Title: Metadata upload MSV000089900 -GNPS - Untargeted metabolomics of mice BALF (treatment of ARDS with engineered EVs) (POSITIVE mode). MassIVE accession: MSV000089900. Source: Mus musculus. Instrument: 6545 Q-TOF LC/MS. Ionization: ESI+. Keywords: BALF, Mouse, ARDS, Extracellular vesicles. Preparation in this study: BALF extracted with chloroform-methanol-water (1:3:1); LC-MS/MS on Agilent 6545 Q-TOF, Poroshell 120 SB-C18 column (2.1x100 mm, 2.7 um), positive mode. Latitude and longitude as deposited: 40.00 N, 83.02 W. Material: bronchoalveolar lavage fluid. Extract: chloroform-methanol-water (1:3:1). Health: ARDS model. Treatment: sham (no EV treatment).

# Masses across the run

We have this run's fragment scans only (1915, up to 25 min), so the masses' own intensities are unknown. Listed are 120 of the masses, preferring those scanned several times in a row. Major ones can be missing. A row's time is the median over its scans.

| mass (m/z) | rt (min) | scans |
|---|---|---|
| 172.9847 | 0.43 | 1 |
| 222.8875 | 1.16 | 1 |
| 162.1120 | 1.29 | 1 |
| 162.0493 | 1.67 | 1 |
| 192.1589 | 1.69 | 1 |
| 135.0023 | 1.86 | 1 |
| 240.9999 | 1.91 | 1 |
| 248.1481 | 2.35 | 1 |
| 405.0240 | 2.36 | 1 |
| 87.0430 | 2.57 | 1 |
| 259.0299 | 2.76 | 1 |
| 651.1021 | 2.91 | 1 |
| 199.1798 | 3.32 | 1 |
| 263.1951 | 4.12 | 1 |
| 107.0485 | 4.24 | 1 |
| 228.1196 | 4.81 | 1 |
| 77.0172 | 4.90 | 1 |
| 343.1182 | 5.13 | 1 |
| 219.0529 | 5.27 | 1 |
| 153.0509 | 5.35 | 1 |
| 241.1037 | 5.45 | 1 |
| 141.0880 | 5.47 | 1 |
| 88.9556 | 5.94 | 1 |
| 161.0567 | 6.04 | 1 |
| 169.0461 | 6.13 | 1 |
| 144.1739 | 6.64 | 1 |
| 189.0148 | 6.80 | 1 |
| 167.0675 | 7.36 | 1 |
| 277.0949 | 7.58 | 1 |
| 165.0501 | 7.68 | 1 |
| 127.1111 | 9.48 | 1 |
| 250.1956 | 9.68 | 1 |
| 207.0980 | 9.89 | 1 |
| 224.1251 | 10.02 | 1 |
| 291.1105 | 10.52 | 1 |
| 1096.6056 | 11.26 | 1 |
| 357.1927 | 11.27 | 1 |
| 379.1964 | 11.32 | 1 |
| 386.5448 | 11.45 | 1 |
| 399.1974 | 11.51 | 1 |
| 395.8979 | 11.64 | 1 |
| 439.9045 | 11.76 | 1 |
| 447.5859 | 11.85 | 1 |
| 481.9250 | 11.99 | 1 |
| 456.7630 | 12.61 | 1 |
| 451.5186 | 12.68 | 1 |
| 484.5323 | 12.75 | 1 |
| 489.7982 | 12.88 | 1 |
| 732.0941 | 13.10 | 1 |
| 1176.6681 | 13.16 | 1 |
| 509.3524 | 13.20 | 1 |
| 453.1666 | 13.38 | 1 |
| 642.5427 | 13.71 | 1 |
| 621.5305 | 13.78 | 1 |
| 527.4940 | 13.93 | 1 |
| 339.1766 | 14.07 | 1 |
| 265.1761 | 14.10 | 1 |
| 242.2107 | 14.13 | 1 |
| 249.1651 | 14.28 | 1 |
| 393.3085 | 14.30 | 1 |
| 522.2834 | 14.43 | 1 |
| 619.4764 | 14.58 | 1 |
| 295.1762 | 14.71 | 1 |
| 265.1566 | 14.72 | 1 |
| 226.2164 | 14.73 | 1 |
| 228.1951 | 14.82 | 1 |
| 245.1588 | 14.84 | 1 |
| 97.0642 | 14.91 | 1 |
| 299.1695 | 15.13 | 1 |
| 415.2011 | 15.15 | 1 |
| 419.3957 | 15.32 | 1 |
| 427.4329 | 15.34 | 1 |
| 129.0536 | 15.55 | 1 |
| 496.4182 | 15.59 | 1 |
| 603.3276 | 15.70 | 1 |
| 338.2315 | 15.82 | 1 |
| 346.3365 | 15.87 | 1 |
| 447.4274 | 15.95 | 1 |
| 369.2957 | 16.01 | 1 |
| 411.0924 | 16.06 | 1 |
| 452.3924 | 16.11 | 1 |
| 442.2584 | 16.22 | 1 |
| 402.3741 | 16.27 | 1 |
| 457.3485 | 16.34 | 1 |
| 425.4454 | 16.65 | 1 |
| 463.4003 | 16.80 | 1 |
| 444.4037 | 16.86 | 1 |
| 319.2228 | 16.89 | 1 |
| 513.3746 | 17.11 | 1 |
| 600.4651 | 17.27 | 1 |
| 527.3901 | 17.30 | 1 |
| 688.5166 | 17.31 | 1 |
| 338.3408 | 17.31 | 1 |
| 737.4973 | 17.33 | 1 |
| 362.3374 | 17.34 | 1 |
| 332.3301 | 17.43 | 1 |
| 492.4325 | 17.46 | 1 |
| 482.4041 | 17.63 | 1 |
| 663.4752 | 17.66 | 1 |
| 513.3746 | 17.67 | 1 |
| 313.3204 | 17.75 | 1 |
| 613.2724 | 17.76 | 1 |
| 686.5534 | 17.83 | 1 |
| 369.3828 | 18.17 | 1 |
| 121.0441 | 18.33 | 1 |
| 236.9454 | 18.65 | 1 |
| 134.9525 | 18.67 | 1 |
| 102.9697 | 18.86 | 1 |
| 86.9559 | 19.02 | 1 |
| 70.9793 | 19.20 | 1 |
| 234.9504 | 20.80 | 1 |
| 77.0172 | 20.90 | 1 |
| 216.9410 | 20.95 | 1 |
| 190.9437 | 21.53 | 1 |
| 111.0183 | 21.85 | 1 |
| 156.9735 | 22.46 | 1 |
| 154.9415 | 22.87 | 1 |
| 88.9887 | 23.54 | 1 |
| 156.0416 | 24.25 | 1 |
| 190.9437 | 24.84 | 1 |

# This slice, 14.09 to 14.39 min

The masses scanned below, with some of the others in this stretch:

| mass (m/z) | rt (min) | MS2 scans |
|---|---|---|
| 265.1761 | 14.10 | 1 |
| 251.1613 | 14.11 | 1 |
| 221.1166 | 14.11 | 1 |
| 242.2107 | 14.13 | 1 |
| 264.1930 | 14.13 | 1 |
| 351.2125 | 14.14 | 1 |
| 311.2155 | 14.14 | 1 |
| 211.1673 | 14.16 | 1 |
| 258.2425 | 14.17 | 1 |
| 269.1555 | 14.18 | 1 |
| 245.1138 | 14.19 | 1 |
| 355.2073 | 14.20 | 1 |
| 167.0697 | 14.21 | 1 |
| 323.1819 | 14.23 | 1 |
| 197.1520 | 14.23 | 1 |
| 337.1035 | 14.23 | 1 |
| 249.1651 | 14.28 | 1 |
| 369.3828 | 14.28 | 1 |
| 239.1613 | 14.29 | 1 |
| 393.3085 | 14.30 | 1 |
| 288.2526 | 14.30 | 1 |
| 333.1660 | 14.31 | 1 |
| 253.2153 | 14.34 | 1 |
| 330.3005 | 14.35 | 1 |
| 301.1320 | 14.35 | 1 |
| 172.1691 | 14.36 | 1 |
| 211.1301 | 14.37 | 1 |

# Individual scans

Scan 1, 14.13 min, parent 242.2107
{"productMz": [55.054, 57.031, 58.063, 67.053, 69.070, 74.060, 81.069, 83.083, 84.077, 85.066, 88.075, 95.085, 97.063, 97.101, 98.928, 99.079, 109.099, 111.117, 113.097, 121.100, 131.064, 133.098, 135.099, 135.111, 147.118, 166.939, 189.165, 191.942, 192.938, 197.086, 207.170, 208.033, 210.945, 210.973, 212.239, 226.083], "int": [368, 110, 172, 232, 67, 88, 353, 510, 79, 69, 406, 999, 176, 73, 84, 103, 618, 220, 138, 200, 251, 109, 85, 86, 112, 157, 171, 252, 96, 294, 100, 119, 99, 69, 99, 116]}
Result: Composition C14H28NO2+; not identified further.

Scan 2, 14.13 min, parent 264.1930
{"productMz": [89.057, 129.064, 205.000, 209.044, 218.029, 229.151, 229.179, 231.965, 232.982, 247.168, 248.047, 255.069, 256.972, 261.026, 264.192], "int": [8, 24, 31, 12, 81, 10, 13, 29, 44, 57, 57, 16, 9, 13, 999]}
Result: Composition C14H27NNaO2+; not identified further. Another ion of the same compound would help confirm this.

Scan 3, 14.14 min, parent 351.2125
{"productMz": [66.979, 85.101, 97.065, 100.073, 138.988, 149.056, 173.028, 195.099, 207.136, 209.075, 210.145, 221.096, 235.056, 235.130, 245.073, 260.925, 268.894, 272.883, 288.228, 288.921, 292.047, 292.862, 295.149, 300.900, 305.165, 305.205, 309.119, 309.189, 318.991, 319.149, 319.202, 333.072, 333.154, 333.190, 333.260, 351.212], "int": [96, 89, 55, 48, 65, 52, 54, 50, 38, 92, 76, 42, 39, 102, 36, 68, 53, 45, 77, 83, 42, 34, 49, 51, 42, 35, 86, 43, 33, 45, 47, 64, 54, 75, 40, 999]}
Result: Losses from the precursor: C4H8 to 295.149. Formula: undetermined. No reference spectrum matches.

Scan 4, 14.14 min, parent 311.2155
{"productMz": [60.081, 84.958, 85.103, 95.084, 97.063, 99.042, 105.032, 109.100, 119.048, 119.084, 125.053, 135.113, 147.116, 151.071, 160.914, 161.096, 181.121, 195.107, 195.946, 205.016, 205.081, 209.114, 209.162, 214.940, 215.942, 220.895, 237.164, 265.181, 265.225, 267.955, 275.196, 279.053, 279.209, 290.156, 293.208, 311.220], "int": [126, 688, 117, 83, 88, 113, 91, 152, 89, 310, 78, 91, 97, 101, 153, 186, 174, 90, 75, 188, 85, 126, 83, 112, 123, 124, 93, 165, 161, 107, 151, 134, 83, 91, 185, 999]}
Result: Formula: undetermined. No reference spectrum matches.

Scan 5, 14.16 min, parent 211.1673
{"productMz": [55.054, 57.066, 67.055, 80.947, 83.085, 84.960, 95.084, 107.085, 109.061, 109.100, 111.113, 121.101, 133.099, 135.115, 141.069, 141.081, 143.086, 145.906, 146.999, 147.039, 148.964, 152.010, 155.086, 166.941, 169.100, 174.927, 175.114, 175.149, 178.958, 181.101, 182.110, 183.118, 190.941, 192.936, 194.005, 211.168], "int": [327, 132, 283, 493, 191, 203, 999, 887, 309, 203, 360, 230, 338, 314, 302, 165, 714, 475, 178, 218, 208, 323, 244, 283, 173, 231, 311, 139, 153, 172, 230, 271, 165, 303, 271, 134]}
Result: Ion formula probably C13H23O2+. This spectrum alone may not be enough to confirm it. Much of the strong signal is not assigned to this ion.

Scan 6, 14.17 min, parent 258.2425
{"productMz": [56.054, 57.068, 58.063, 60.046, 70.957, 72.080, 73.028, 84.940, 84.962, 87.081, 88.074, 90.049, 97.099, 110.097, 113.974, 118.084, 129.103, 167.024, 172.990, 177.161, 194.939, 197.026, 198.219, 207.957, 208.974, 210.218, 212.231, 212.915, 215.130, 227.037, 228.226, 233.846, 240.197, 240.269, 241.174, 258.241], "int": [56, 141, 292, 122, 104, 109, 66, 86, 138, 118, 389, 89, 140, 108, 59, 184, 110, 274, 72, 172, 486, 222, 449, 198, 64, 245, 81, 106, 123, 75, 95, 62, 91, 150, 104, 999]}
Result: Ion formula probably C15H32NO2+. Much of the strong signal is not assigned to this ion.

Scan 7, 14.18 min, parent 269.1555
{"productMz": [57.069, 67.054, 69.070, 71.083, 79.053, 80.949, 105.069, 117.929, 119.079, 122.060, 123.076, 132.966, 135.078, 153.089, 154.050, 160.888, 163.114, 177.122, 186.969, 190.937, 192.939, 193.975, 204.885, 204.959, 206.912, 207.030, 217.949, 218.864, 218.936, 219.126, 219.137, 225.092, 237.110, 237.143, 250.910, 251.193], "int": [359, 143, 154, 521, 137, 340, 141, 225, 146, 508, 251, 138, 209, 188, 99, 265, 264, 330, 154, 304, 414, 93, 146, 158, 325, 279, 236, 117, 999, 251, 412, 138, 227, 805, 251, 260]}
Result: Formula: undetermined. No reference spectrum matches.

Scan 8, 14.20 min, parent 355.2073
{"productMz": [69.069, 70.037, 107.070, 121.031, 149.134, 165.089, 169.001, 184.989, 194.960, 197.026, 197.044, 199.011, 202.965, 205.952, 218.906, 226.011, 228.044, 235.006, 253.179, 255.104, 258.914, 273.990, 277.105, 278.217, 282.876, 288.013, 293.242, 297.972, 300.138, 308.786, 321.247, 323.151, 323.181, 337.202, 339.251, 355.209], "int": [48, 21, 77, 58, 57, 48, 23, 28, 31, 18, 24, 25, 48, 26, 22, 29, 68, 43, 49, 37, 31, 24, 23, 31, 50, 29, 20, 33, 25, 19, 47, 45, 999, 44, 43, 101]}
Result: Losses from the precursor: CH4O to 323.181. Formula: undetermined. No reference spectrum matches.

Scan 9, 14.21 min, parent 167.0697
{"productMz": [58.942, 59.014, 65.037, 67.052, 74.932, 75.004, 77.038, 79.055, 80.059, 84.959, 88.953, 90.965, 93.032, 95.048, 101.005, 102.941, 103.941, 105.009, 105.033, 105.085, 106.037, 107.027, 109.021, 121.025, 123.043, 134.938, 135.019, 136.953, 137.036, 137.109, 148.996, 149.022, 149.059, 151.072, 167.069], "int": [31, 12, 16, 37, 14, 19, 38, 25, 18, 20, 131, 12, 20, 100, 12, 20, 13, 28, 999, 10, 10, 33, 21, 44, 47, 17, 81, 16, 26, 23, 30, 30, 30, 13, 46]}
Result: Ion formula probably C9H11O3+. This scan alone may not settle the call. (p = 0.84).
Structure candidates for C9H10O3 [M+H]+, most likely first:
  3,5-Dimethoxybenzaldehyde, COc1cc(C=O)cc(OC)c1 (0.07)
  2-Hydroxyethyl benzoate, O=C(OCCO)c1ccccc1 (0.03)
  something else (0.90)
Peak assignments:
  m/z 95.048 C6H7O+ loss of C3H4O2
  m/z 105.033 C7H5O+ loss of C2H6O2
  m/z 123.043 C7H7O2+ loss of C2H4O
  m/z 167.069 C9H11O3+ (precursor)

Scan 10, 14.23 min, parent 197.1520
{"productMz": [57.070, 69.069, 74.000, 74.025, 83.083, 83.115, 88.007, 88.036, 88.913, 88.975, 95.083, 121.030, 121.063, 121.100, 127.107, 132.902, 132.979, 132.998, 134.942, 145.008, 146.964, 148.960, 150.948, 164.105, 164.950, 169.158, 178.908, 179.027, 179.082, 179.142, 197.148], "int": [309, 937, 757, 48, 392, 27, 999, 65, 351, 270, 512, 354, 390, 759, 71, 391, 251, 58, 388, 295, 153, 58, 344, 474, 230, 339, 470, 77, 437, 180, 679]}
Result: Losses from the precursor: H2O to 179.142, CO to 169.158. Formula: undetermined. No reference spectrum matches.

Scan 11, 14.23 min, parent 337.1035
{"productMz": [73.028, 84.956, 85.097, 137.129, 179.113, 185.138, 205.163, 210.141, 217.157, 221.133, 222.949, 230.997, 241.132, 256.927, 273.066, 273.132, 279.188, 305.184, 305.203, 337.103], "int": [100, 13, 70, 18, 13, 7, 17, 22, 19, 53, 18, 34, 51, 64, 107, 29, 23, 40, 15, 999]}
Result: Composition C18H18NaO5+; not identified further. Another ion of the same compound would help confirm this.

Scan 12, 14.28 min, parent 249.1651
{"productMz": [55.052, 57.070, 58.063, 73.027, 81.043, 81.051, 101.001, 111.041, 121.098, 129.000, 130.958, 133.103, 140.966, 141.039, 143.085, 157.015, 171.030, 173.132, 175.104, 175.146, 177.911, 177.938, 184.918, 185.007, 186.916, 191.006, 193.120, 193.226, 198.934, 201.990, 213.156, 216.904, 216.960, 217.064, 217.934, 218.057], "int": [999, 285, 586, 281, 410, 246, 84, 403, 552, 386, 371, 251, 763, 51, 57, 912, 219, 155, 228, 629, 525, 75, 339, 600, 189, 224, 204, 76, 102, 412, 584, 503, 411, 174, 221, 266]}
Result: Formula: undetermined. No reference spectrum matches.

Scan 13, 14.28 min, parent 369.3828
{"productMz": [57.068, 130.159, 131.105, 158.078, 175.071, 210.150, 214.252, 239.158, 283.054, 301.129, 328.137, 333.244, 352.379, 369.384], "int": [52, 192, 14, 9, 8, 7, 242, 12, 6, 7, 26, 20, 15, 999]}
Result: [M+H]+ of C23H48N2O; probably 1-octyl-3-tetradecylurea, CCCCCCCCCCCCCCNC(=O)NCCCCCCCC or a near isomer. This scan alone may not settle the call. (p = 0.72).
Peak assignments:
  m/z 130.159 C8H20N+
  m/z 214.252 C14H32N+
  m/z 369.384 C23H49N2O+ (precursor)

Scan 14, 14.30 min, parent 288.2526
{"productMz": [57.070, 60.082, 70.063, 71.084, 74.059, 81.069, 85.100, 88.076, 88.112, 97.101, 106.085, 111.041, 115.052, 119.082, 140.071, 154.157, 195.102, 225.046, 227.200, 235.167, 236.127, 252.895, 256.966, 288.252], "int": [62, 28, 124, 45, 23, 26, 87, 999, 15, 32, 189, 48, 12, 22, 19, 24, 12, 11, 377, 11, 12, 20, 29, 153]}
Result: [M+H]+ of C16H33NO3. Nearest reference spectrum Lauryl diethanolamide, CCCCCCCCCCCC(=O)N(CCO)CCO; the fit is partial, so an isomer is as likely. Chain, branch and double-bond positions are not determined.
Peak assignments:
  m/z 71.084 C5H11+
  m/z 81.069 C6H9+
  m/z 85.100 C6H13+
  m/z 88.076 C4H10NO+
  m/z 97.101 C7H13+
  m/z 106.085 C4H12NO2+
  m/z 227.200 C14H27O2+ loss of C2H7NO
  m/z 288.252 C16H34NO3+ (precursor)

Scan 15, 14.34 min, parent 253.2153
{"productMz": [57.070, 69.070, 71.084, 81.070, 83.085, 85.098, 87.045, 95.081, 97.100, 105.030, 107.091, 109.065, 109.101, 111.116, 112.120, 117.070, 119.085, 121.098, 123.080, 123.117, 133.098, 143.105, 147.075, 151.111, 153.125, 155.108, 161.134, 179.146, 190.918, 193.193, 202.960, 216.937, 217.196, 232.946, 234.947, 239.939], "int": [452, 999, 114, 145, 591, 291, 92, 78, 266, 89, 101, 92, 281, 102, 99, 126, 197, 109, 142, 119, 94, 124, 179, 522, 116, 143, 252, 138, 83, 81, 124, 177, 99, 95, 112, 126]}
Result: Composition C16H29O2+; not identified further. (p = 0.99).
Peak assignments:
  m/z 57.070 C4H9+
  m/z 69.070 C5H9+
  m/z 81.070 C6H9+
  m/z 83.085 C6H11+
  m/z 97.100 C7H13+
  m/z 109.065 C7H9O+
  m/z 109.101 C8H13+
  m/z 111.116 C8H15+
  m/z 117.070 C9H9+
  m/z 119.085 C9H11+
  m/z 123.080 C8H11O+
  m/z 151.111 C10H15O+

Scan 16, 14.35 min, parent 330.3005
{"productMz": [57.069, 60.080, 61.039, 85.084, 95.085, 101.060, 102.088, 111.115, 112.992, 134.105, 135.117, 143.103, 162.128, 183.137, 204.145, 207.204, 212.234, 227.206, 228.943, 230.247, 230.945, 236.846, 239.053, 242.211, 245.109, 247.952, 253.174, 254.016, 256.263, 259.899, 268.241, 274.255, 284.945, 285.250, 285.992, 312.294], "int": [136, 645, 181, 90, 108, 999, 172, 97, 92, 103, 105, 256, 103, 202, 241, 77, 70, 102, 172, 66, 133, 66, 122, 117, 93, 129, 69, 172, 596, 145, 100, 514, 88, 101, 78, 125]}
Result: Ranked ion formulas (unconfirmed): C19H40NO3+, score 0.63. Top candidate: [M+H]+ of C19H39NO3. Under C19H40NO3+: peaks explained: 256.263 C16H34NO+, 242.211 C14H28NO2+, 230.247 C14H32NO+, 162.128 C11H16N+, 135.117 C10H15+, 101.060 C5H9O2+, 95.085 C7H11+, 60.080 C3H10N+, 57.069 C4H9+. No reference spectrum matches.

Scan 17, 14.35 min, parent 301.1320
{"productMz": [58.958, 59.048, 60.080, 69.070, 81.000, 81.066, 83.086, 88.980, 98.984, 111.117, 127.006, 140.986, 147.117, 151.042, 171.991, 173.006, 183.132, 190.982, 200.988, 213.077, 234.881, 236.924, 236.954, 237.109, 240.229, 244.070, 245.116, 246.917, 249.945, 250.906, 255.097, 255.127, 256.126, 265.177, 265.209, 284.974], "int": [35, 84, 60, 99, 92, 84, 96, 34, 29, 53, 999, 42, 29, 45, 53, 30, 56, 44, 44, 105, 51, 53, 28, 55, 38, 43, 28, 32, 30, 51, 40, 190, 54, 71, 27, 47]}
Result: Losses from the precursor: CH2O2 to 255.127. Formula: undetermined. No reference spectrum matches.

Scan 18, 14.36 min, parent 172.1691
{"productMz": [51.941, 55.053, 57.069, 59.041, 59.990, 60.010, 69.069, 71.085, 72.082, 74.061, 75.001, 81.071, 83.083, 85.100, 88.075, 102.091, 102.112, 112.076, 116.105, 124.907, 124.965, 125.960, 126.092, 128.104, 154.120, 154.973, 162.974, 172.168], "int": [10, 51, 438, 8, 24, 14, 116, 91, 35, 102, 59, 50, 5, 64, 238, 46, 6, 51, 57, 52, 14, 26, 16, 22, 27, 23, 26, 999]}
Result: Ion C10H22NO+, likely [M+H]+ of C10H21NO; structure open. This scan alone may not settle the call. (p = 0.92).
Structure candidates for C10H21NO [M+H]+, most likely first:
  Decanamide, CCCCCCCCCC(N)=O (0.30)
  something else (0.70)
Peak assignments:
  m/z 57.069 C4H9+
  m/z 69.069 C5H9+
  m/z 71.085 C5H11+
  m/z 74.061 C3H8NO+ loss of C7H14
  m/z 85.100 C6H13+ loss of C4H9NO
  m/z 88.075 C4H10NO+ loss of C6H12
  m/z 102.091 C5H12NO+ loss of C5H10
  m/z 172.168 C10H22NO+ (precursor)

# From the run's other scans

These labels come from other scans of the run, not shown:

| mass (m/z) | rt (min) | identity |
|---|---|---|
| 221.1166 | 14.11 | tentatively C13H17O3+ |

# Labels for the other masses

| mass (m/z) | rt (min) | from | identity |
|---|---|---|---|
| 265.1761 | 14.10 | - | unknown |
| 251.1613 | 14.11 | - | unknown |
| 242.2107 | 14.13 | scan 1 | probably C14H28NO2+ |
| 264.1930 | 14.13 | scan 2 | probably C14H27NNaO2+ |
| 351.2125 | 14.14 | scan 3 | unknown |
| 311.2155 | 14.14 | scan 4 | unknown |
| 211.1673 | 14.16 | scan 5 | tentatively C13H23O2+ (the spectrum may be mixed) |
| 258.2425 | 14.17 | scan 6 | tentatively C15H32NO2+ (the spectrum may be mixed) |
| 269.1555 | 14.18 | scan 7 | unknown |
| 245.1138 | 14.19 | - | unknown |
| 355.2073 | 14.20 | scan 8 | unknown |
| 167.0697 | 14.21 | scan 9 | tentatively C9H11O3+ |
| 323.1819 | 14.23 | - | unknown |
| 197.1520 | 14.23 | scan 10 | unknown |
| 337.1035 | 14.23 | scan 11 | probably C18H18NaO5+ |
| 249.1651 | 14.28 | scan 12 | unknown |
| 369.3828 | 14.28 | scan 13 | likely 1-octyl-3-tetradecylurea or an isomer, C23H48N2O [M+H]+, usually a lab contaminant |
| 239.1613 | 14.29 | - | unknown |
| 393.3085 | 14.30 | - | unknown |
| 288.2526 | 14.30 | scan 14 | tentatively Lauryl diethanolamide or an isomer, C16H33NO3 [M+H]+, usually a lab contaminant |
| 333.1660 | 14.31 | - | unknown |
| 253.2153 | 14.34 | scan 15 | C16H29O2+ |
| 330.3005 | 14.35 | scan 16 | unknown |
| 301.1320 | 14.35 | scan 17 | unknown |
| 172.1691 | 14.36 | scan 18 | probably C10H21NO [M+H]+ |
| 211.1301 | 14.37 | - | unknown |